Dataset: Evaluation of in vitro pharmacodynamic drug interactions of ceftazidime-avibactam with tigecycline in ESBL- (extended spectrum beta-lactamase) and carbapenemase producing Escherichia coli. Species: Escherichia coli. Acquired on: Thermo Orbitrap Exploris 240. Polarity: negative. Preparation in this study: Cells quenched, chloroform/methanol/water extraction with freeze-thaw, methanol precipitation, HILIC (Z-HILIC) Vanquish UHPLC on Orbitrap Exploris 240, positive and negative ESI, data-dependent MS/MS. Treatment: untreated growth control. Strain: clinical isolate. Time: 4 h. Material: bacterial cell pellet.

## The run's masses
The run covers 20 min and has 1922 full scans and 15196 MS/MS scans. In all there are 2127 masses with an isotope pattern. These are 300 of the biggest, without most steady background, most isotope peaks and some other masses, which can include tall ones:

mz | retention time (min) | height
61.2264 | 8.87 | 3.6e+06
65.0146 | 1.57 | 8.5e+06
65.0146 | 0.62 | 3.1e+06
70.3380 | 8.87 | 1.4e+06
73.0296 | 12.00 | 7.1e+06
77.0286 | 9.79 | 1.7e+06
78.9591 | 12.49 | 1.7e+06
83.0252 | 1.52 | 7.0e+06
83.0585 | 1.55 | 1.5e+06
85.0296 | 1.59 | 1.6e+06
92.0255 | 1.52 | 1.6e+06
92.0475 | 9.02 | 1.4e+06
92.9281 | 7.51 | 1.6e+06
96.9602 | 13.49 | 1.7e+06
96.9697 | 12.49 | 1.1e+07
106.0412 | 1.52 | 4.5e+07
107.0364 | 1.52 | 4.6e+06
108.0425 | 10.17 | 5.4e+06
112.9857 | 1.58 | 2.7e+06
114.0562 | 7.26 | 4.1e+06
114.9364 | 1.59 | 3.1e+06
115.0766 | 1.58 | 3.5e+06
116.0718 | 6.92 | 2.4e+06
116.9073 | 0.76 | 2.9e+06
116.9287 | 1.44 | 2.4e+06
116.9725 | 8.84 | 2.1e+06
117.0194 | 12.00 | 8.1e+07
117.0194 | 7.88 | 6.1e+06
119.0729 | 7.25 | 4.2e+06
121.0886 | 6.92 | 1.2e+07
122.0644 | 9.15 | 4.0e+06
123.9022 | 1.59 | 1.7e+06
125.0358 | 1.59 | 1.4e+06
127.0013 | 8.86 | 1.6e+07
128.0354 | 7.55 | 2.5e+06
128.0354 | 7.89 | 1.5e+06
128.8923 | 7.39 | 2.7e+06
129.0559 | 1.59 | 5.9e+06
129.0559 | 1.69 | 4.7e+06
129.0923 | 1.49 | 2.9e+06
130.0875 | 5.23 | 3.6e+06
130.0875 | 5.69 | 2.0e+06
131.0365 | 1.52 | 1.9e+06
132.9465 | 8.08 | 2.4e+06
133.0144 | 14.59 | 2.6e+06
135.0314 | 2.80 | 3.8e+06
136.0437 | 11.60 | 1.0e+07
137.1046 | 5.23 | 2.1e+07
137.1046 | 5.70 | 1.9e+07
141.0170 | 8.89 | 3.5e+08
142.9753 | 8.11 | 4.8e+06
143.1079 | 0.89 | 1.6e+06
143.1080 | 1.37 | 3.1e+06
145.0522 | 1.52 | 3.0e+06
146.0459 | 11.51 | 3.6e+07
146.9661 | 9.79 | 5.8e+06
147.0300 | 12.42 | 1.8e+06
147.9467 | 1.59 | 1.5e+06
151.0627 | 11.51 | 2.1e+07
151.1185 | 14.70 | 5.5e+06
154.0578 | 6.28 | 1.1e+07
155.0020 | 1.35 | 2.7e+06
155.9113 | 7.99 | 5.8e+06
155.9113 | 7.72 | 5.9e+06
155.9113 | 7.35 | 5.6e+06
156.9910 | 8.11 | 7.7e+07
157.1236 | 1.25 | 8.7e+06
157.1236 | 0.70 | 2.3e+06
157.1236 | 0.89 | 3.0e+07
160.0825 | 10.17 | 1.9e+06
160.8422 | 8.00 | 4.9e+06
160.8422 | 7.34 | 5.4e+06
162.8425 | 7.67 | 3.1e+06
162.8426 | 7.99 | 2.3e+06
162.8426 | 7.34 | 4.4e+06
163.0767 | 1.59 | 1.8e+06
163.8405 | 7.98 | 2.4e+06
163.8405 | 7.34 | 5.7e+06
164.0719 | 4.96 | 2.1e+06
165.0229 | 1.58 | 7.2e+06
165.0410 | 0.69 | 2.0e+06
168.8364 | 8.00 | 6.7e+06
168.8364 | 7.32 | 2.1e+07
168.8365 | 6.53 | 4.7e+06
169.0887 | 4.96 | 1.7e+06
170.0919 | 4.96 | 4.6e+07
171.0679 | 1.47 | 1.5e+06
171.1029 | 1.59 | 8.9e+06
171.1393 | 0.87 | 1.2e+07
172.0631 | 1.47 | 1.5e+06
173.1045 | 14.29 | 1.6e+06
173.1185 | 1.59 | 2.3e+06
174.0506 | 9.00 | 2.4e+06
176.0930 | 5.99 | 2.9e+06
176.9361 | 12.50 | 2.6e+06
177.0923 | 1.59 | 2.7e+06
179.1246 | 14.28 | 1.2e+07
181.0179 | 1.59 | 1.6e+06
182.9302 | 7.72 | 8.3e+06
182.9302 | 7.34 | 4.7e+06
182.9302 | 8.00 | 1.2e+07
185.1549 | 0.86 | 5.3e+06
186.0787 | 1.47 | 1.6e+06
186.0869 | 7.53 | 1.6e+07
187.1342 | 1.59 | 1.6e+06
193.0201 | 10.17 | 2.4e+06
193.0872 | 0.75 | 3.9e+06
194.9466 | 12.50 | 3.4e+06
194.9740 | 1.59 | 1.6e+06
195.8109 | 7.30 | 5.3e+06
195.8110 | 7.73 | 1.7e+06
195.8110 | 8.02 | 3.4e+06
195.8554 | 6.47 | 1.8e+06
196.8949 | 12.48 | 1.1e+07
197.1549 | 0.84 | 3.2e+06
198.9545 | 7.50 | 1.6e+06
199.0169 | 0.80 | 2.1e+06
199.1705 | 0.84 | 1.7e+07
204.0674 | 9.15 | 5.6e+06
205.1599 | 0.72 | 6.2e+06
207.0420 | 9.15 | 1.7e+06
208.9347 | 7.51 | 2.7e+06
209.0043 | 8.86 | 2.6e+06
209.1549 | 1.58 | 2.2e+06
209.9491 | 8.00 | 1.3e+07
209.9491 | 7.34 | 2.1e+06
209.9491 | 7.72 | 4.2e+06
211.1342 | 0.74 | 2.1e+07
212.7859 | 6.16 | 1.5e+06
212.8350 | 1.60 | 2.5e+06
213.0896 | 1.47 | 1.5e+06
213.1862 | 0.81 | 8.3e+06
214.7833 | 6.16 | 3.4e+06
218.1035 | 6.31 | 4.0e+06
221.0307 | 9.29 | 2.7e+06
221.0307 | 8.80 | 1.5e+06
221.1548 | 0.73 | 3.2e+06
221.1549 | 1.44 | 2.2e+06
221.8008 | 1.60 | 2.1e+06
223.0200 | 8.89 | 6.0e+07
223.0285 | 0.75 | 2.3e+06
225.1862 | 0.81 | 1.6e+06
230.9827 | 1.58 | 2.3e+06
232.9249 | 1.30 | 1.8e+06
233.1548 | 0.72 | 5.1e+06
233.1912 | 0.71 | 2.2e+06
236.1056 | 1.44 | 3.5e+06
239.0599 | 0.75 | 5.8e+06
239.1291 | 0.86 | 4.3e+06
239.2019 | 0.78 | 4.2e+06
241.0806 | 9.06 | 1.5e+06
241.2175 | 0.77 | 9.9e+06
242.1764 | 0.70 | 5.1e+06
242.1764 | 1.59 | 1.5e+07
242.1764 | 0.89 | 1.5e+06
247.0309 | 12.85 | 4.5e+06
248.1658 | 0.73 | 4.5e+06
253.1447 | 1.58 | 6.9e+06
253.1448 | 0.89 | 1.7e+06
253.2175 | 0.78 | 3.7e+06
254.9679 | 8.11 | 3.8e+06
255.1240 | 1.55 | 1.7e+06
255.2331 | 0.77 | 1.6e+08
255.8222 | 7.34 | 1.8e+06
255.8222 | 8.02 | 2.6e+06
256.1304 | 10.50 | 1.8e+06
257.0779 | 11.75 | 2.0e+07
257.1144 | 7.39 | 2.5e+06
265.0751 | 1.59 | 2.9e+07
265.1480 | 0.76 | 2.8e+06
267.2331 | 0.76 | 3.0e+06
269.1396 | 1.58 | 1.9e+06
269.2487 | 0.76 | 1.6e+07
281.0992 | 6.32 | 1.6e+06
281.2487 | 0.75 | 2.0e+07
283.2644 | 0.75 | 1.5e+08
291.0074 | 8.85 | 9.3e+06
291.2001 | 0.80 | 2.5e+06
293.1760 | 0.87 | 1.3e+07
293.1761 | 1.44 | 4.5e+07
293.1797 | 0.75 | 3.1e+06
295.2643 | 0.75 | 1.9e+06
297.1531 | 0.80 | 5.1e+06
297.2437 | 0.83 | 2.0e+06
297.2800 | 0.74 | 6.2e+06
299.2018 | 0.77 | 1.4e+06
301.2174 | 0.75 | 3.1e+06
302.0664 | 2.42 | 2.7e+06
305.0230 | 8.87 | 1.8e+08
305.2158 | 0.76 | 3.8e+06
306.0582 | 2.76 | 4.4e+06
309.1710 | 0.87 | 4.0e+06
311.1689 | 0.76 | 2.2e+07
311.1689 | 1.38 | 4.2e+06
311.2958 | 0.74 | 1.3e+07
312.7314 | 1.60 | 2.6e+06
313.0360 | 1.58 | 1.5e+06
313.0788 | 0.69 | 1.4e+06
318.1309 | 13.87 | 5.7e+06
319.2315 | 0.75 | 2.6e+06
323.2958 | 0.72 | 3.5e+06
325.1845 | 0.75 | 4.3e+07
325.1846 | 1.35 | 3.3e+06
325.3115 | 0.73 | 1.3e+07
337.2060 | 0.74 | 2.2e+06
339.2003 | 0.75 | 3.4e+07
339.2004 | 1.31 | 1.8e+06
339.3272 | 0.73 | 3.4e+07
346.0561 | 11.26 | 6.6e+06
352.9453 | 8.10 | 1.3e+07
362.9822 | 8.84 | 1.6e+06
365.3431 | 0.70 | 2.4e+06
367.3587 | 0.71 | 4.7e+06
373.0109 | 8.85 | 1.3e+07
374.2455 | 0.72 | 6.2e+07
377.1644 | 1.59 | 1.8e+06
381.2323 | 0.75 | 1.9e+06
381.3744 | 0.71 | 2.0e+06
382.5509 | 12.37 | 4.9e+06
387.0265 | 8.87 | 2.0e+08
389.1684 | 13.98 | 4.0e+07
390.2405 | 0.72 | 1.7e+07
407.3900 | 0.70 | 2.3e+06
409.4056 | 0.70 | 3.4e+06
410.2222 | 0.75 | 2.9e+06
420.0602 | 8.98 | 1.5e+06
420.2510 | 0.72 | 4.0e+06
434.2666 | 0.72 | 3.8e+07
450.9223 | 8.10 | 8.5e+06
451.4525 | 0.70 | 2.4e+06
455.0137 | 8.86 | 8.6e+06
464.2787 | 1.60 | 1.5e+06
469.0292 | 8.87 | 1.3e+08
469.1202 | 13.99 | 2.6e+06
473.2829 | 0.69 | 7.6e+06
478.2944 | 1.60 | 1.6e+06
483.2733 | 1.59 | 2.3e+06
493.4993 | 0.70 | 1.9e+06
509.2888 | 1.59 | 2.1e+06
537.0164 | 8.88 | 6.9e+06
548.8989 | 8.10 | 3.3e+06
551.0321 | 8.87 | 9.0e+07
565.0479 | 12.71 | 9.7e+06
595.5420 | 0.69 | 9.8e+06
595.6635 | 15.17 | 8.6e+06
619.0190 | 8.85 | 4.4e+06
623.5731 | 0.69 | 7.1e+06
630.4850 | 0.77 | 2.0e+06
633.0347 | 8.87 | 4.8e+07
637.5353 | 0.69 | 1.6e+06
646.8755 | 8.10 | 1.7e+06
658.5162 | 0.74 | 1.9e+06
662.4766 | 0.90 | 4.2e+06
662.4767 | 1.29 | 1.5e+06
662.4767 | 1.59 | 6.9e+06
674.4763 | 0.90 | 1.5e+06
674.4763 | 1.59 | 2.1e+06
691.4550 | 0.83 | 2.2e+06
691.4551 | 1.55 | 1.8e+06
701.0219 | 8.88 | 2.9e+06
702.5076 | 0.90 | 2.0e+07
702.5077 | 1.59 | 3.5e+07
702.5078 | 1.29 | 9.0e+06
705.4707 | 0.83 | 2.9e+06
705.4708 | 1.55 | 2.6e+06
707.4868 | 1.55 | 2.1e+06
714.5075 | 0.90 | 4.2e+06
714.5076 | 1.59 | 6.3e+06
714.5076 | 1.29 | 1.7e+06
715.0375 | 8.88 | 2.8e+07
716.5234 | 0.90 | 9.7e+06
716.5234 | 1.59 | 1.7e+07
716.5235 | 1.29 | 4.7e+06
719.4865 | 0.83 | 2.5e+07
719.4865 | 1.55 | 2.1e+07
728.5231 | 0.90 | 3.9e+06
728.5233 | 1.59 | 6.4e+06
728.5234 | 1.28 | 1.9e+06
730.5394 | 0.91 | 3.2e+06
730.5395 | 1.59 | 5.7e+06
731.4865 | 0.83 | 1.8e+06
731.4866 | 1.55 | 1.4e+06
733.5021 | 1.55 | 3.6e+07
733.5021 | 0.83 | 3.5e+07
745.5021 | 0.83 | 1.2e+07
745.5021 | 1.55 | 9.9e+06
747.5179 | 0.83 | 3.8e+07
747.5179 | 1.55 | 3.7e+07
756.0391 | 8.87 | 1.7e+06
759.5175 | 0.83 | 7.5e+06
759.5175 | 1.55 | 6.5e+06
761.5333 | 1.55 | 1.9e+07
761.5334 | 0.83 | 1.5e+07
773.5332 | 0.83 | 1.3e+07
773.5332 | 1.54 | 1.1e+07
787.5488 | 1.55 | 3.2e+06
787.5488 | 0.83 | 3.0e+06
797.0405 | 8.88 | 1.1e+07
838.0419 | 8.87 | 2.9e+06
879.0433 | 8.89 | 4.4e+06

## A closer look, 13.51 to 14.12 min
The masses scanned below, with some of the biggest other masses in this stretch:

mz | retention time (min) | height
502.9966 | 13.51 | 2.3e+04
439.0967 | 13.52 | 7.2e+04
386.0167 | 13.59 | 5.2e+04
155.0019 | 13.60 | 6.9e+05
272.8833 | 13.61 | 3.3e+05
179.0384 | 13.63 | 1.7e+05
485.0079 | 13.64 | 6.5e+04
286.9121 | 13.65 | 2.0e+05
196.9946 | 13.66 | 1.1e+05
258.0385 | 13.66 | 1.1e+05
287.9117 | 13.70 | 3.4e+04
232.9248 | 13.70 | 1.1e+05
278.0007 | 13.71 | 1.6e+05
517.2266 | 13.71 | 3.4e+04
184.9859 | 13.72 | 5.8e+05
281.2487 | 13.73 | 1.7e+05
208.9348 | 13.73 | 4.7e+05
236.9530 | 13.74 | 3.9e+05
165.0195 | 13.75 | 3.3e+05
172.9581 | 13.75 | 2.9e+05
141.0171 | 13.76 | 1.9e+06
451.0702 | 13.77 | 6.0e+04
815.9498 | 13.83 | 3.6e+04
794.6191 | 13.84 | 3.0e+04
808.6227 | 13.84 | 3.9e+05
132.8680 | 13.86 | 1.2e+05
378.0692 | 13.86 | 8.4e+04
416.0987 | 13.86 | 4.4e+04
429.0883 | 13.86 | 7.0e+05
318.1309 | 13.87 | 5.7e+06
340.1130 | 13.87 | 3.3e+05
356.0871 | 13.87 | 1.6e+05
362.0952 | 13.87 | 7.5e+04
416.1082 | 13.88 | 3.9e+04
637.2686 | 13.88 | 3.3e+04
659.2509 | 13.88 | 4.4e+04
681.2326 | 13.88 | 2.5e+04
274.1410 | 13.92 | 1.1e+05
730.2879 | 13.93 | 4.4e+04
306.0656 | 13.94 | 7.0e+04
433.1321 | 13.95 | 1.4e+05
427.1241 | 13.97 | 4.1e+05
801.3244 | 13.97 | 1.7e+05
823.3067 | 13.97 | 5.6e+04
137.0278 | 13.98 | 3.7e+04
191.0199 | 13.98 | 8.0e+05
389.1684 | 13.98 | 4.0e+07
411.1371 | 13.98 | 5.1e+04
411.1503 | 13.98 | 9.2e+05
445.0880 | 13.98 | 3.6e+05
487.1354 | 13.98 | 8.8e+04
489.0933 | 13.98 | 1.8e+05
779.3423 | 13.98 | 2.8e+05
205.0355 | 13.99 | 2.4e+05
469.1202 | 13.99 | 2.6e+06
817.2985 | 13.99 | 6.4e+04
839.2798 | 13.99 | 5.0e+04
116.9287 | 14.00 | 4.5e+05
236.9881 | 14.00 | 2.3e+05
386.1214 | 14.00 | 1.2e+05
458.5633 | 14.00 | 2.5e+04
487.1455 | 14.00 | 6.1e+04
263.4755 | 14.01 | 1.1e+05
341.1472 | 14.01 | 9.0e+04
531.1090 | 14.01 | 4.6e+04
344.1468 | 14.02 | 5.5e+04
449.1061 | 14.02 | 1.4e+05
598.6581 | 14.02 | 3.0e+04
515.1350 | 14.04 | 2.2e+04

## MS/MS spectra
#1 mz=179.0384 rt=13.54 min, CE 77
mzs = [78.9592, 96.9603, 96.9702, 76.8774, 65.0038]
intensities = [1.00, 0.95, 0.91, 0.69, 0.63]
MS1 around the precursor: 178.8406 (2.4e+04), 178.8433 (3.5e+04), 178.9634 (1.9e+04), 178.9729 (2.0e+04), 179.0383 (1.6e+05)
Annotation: Tentative composition C6H11O4S-. This scan alone may not settle the call. Some main peaks are unassigned, so the spectrum may be mixed.

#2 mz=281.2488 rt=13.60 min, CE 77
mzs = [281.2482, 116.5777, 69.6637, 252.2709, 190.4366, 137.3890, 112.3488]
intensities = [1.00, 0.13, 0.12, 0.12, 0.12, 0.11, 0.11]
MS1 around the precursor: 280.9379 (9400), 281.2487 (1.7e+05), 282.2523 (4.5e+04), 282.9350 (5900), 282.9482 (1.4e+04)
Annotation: The ion is C18H33O2-. This scan alone may not settle the call.

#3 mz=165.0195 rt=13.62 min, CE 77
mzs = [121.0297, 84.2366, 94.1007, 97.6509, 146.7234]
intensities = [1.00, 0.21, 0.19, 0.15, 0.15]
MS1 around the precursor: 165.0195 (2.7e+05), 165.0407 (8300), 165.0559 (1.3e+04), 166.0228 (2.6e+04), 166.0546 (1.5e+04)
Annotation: Ion C8H5O4-, likely [M-H]- of C8H6O4; structure open. This scan alone may not settle the call.
Peak assignments: 121.0297 = C7H5O2- loss of CO2

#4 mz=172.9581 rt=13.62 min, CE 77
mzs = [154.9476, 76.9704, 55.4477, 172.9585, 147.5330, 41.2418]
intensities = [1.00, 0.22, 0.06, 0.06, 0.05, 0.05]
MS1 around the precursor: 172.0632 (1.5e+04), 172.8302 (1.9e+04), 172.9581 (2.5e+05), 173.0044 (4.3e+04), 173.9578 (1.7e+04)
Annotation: Tentative composition C2H5O5S2-. This scan alone may not settle the call.
Peak assignments: 172.9585 = C2H5O5S2- (precursor); 154.9476 = C2H3O4S2- loss of H2O; 76.9704 = CHO2S- loss of CH4O3S

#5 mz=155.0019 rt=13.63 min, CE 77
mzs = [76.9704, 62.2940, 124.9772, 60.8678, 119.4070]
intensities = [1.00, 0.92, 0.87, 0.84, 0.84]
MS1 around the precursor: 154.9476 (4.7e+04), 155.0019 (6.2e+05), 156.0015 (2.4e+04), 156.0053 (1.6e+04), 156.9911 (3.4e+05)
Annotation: The ion is C3H7O5S-. This scan alone may not settle the call.

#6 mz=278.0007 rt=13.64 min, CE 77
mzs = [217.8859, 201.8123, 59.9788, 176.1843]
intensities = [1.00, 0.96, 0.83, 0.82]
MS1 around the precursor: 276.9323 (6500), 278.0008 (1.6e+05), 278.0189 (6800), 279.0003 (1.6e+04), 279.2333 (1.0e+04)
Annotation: Reads as inorganic or metal-containing ion.

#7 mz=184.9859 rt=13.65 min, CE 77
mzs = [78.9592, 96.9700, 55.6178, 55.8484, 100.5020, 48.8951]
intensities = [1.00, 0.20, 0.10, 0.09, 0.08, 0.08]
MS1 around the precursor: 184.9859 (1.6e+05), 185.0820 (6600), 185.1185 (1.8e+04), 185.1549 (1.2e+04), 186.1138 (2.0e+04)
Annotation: Ion C3H6O7P-, likely [M-H]- of C3H7O7P; structure open.
Peak assignments: 96.9700 = H2O4P- loss of C3H4O3; 78.9592 = O3P-

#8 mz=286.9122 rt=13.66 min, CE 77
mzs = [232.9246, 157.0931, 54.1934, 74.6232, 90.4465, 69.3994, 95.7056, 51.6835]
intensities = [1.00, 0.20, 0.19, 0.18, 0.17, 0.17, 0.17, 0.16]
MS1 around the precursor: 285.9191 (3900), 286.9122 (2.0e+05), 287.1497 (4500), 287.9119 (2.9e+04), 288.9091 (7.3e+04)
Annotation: Reads as inorganic or metal-containing ion. This scan alone may not settle the call.

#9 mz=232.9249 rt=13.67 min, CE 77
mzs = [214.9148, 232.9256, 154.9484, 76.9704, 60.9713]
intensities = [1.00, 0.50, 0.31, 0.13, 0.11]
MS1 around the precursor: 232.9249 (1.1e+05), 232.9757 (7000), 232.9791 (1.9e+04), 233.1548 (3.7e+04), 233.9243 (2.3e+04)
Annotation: Reads as inorganic or metal-containing ion.

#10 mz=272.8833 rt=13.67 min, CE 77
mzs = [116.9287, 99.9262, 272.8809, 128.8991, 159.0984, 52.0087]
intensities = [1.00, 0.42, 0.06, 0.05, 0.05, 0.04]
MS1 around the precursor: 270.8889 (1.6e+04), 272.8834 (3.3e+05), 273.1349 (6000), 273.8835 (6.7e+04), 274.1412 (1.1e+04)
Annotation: Reads as inorganic or metal-containing ion.

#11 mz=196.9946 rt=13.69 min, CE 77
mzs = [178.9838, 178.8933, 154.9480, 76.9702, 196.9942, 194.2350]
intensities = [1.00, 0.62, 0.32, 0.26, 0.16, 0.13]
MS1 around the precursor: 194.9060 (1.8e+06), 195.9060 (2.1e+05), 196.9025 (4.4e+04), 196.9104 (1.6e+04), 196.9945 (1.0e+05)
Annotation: Reads as inorganic or metal-containing ion.

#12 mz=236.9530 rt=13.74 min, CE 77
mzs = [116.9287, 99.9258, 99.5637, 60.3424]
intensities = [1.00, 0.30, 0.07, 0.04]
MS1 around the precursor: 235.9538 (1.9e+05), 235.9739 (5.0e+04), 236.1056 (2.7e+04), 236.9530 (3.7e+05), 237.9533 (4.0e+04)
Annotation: Reads as inorganic or metal-containing ion. This scan alone may not settle the call.

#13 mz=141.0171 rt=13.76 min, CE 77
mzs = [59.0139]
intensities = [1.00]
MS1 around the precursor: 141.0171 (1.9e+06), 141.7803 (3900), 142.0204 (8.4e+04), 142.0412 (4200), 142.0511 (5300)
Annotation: Tentative composition C4H6NaO4-. This ion alone may not settle the call.
Peak assignments: 59.0139 = C2H3O2- loss of C2H3NaO2

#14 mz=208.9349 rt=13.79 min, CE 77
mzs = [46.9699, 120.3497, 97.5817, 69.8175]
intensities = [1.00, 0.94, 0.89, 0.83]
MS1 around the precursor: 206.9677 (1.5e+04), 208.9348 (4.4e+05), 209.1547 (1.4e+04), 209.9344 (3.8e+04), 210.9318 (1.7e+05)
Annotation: Tentative composition C2H6ClO5S2-. This ion alone may not settle the call. Some main peaks are unassigned, so the spectrum may be mixed.

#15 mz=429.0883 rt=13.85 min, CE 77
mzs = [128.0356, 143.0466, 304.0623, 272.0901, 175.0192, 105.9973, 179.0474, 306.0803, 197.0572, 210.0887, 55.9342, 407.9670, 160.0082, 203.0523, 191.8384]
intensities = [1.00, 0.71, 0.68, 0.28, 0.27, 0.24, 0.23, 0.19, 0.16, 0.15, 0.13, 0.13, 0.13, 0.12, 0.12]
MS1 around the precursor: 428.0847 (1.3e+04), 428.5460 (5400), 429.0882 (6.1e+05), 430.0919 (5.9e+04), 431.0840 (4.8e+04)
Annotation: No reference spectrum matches. No formula scored well.

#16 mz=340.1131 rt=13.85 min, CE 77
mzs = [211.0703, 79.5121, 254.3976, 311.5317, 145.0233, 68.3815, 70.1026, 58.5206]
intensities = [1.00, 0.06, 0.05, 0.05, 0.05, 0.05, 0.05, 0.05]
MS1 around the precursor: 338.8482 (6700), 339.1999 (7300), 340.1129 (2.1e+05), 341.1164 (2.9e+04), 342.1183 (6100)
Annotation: Tentatively gamma-glutamyl-meso-diaminopimelic acid, NC(CCCC(NC(=O)CCC(N)C(=O)O)C(=O)O)C(=O)O (C12H21N3O7, [M+Na-2H]-). Class: Carboxylic acids and derivatives. This ion alone may not settle the call.
Peak assignments: 211.0703 = C7H12N2NaO4-; 145.0233 = C2H6N2NaO4-

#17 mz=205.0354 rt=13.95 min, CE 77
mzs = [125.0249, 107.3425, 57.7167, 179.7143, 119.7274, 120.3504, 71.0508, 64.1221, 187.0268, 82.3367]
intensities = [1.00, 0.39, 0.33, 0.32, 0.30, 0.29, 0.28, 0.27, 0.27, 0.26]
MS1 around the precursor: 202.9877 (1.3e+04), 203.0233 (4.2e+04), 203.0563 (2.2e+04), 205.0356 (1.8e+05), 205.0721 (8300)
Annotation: Ion C7H9O7-, likely [M-H]- of C7H10O7; structure open. Some main peaks are unassigned, so the spectrum may be mixed.

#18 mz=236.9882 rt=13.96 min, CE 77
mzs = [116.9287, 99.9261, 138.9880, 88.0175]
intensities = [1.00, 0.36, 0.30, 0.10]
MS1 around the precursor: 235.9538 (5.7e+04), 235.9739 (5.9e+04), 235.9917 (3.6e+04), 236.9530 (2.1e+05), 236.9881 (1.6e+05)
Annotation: Reads as inorganic or metal-containing ion. The spectrum may be mixed.

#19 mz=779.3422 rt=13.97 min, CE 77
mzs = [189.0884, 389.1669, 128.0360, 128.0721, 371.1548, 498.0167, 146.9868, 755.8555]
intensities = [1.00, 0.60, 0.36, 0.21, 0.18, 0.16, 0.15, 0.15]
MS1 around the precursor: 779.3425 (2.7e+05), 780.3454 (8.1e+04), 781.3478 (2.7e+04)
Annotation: Tentative composition C30H51N8O16-.
Peak assignments: 189.0884 = C7H13N2O4-; 128.0721 = C6H10NO2-; 128.0360 = C5H6NO3-

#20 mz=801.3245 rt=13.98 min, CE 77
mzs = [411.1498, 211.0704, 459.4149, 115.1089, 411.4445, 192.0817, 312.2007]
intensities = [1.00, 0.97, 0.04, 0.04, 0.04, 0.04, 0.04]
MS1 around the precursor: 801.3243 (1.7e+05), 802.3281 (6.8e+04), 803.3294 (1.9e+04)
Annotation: Tentative composition C30H50N8NaO16-. This ion alone may not settle the call.

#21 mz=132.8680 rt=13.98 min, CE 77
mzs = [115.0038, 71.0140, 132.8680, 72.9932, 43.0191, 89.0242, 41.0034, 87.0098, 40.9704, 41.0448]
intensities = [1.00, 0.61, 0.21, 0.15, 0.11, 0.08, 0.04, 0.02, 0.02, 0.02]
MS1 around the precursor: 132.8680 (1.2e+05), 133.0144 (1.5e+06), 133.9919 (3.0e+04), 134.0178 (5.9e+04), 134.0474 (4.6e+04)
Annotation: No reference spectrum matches. No formula scored well. The spectrum may be mixed.

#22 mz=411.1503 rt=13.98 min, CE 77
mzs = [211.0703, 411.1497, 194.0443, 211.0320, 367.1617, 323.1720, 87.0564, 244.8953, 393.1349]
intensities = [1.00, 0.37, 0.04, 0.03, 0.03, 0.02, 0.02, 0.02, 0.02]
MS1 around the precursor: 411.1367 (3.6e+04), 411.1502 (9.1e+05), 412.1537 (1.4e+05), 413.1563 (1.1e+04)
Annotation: [M+Na-2H]- of C15H26N4O8; probably alanyl-gamma-glutamyl-meso-diaminopimelic acid, CC(N)C(=O)NC(CCC(=O)NC(CCCC(N)C(=O)O)C(=O)O)C(=O)O or a near isomer. This ion alone may not settle the call.
Peak assignments: 411.1497 = C15H24N4NaO8- (precursor); 211.0703 = C7H12N2NaO4-

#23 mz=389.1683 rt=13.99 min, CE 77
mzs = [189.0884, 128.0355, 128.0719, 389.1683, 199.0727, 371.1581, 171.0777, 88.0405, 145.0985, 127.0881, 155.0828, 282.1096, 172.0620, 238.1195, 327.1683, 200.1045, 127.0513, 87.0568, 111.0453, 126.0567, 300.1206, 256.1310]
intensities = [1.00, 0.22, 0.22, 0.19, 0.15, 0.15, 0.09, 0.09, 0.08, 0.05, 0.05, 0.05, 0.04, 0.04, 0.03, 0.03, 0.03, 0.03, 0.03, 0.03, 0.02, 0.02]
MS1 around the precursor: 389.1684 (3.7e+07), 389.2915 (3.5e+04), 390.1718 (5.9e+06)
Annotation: Comes out with scan 22, and together they fit one molecule, C15H26N4O8, as [M+Na-2H]- there and [M-H]- here. [M-H]- of C15H26N4O8; probably alanyl-gamma-glutamyl-meso-diaminopimelic acid, CC(N)C(=O)NC(CCC(=O)NC(CCCC(N)C(=O)O)C(=O)O)C(=O)O or a near isomer.
Peak assignments: 389.1683 = C15H25N4O8- (precursor); 371.1581 = C15H23N4O7- loss of H2O; 282.1096 = C12H16N3O5-; 199.0727 = C8H11N2O4-; 189.0884 = C7H13N2O4-; 172.0620 = C7H10NO4-; 171.0777 = C7H11N2O3-; 155.0828 = C7H11N2O2-; 145.0985 = C6H13N2O2-; 128.0719 = C6H10NO2-; 128.0355 = C5H6NO3-; 127.0881 = C6H11N2O-; 88.0405 = C3H6NO2-

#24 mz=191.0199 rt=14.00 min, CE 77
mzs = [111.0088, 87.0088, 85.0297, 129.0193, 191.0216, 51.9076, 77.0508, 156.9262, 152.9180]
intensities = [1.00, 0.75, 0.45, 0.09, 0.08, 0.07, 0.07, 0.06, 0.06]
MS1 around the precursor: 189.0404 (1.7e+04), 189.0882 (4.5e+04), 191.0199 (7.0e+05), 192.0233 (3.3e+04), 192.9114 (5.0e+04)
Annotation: [M-H]- of C6H8O7; probably Citric acid, O=C(O)CC(O)(CC(=O)O)C(=O)O or a near isomer. Class: Carboxylic acids and derivatives.
Structure candidates for C6H8O7 [M-H]-, most likely first: Citric acid, O=C(O)CC(O)(CC(=O)O)C(=O)O 47%; not listed 53%
Peak assignments: 191.0216 = C6H7O7- (precursor); 129.0193 = C5H5O4- loss of CH2O3; 111.0088 = C5H3O3- loss of CH4O4; 87.0088 = C3H3O3-; 85.0297 = C4H5O2-

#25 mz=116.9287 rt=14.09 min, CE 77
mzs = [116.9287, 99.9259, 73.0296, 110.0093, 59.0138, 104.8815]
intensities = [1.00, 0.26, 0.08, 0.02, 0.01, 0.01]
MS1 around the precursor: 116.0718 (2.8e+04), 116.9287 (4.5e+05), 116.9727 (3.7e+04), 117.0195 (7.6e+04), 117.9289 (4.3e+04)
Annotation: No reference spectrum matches. No formula scored well.

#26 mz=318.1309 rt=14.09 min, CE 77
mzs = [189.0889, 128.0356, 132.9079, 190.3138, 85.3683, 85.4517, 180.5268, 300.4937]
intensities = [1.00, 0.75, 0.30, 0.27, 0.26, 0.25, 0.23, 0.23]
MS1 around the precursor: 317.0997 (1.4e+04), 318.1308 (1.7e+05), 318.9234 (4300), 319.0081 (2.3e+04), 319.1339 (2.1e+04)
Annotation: This mass peaks at the same time as that of scan 16, and together they fit one molecule, C12H21N3O7, as [M+Na-2H]- there and [M-H]- here. The ion is then C12H20N3O7-.
Structure candidates for C12H21N3O7 [M-H]-, most likely first: gamma-glutamyl-meso-diaminopimelic acid, NC(CCCC(NC(=O)CCC(N)C(=O)O)C(=O)O)C(=O)O 40%; Thr-Ala-Glu, CC(NC(=O)C(N)C(C)O)C(=O)NC(CCC(=O)O)C(=O)O 6%; not listed 54%
Peak assignments: 189.0889 = C7H13N2O4-; 128.0356 = C5H6NO3-

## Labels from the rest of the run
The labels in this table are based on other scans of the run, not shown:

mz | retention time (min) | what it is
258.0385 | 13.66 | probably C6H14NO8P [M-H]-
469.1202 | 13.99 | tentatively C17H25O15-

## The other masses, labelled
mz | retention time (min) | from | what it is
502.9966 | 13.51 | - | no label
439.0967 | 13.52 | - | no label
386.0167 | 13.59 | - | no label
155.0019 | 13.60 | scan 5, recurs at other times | probably C3H7O5S- (perhaps background, or a peak's tail)
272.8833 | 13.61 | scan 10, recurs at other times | probably an inorganic or metal-containing ion (perhaps background, or a peak's tail)
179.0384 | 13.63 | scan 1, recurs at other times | tentatively C6H11O4S- (the spectrum may be mixed) (perhaps background, or a peak's tail)
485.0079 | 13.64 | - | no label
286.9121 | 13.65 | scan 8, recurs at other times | probably an inorganic or metal-containing ion (perhaps background, or a peak's tail)
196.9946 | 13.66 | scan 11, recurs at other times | probably an inorganic or metal-containing ion (perhaps background, or a peak's tail)
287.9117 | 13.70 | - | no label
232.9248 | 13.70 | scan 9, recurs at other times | probably an inorganic or metal-containing ion (perhaps background, or a peak's tail)
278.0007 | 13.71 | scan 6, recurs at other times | probably an inorganic or metal-containing ion (perhaps background, or a peak's tail)
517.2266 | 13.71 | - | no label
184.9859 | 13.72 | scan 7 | probably C3H7O7P [M-H]-
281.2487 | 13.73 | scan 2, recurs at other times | probably C18H33O2- (perhaps background, or a peak's tail)
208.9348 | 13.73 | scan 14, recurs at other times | tentatively C2H6ClO5S2- (the spectrum may be mixed) (perhaps background, or a peak's tail)
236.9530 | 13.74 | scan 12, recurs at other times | probably an inorganic or metal-containing ion (perhaps background, or a peak's tail)
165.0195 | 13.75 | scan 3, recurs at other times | probably C8H6O4 [M-H]- (perhaps background, or a peak's tail)
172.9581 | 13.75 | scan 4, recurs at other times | tentatively C2H5O5S2- (perhaps background, or a peak's tail)
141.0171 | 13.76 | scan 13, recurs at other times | tentatively C4H6NaO4- (perhaps background, or a peak's tail)
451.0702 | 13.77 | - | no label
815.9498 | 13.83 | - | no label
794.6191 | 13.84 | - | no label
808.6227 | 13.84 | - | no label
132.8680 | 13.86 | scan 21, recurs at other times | no label (perhaps background, or a peak's tail)
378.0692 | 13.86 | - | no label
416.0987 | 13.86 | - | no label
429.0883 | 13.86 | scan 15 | no label
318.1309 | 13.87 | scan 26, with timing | probably [M-H]- of the molecule that gives 340.1130 (tentatively gamma-glutamyl-meso-diaminopimelic acid)
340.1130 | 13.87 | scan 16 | tentatively gamma-glutamyl-meso-diaminopimelic acid, C12H21N3O7 [M+Na-2H]-
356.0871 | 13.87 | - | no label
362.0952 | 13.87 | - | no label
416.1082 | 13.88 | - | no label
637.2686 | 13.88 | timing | probably [2M-H]- of the molecule that gives 340.1130 (tentatively gamma-glutamyl-meso-diaminopimelic acid)
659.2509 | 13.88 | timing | probably [2M+Na-2H]- of the molecule that gives 340.1130 (tentatively gamma-glutamyl-meso-diaminopimelic acid)
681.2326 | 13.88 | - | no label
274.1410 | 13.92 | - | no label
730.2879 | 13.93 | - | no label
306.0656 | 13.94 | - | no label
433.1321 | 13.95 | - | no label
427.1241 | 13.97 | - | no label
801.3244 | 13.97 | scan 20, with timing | probably [2M+Na-2H]- of the molecule that gives 389.1684 (C15H26N4O8)
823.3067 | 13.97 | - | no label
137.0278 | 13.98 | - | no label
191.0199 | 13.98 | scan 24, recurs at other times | likely Citric acid or an isomer, C6H8O7 [M-H]- (perhaps background, or a peak's tail)
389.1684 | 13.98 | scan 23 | likely alanyl-gamma-glutamyl-meso-diaminopimelic acid or an isomer, C15H26N4O8 [M-H]-
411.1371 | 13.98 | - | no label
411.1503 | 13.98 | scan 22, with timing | probably [M+Na-2H]- of the molecule that gives 389.1684 (C15H26N4O8)
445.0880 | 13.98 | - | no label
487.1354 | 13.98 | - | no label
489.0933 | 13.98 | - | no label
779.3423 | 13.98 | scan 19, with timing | probably [2M-H]- of the molecule that gives 389.1684 (C15H26N4O8)
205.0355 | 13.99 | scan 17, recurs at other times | probably C7H10O7 [M-H]- (the spectrum may be mixed) (perhaps background, or a peak's tail)
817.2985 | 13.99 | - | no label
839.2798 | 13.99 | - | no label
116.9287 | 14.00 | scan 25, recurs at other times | no label (perhaps background, or a peak's tail)
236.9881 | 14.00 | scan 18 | probably an inorganic or metal-containing ion
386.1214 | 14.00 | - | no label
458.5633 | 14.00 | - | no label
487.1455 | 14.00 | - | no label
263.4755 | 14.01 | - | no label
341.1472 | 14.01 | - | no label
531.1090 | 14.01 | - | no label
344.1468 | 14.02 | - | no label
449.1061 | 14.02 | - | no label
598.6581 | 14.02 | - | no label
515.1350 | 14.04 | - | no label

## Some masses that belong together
- At 13.87 min, 4 masses probably come from one molecule, tentatively gamma-glutamyl-meso-diaminopimelic acid (C12H21N3O7): 340.1130 [M+Na-2H]-, 318.1309 [M-H]-, 637.2686 [2M-H]- and 659.2509 [2M+Na-2H]-.
- At 13.98 min, 4 masses probably come from one molecule, likely alanyl-gamma-glutamyl-meso-diaminopimelic acid or an isomer (C15H26N4O8): 389.1684 [M-H]-, 411.1503 [M+Na-2H]-, 779.3423 [2M-H]- and 801.3244 [2M+Na-2H]-.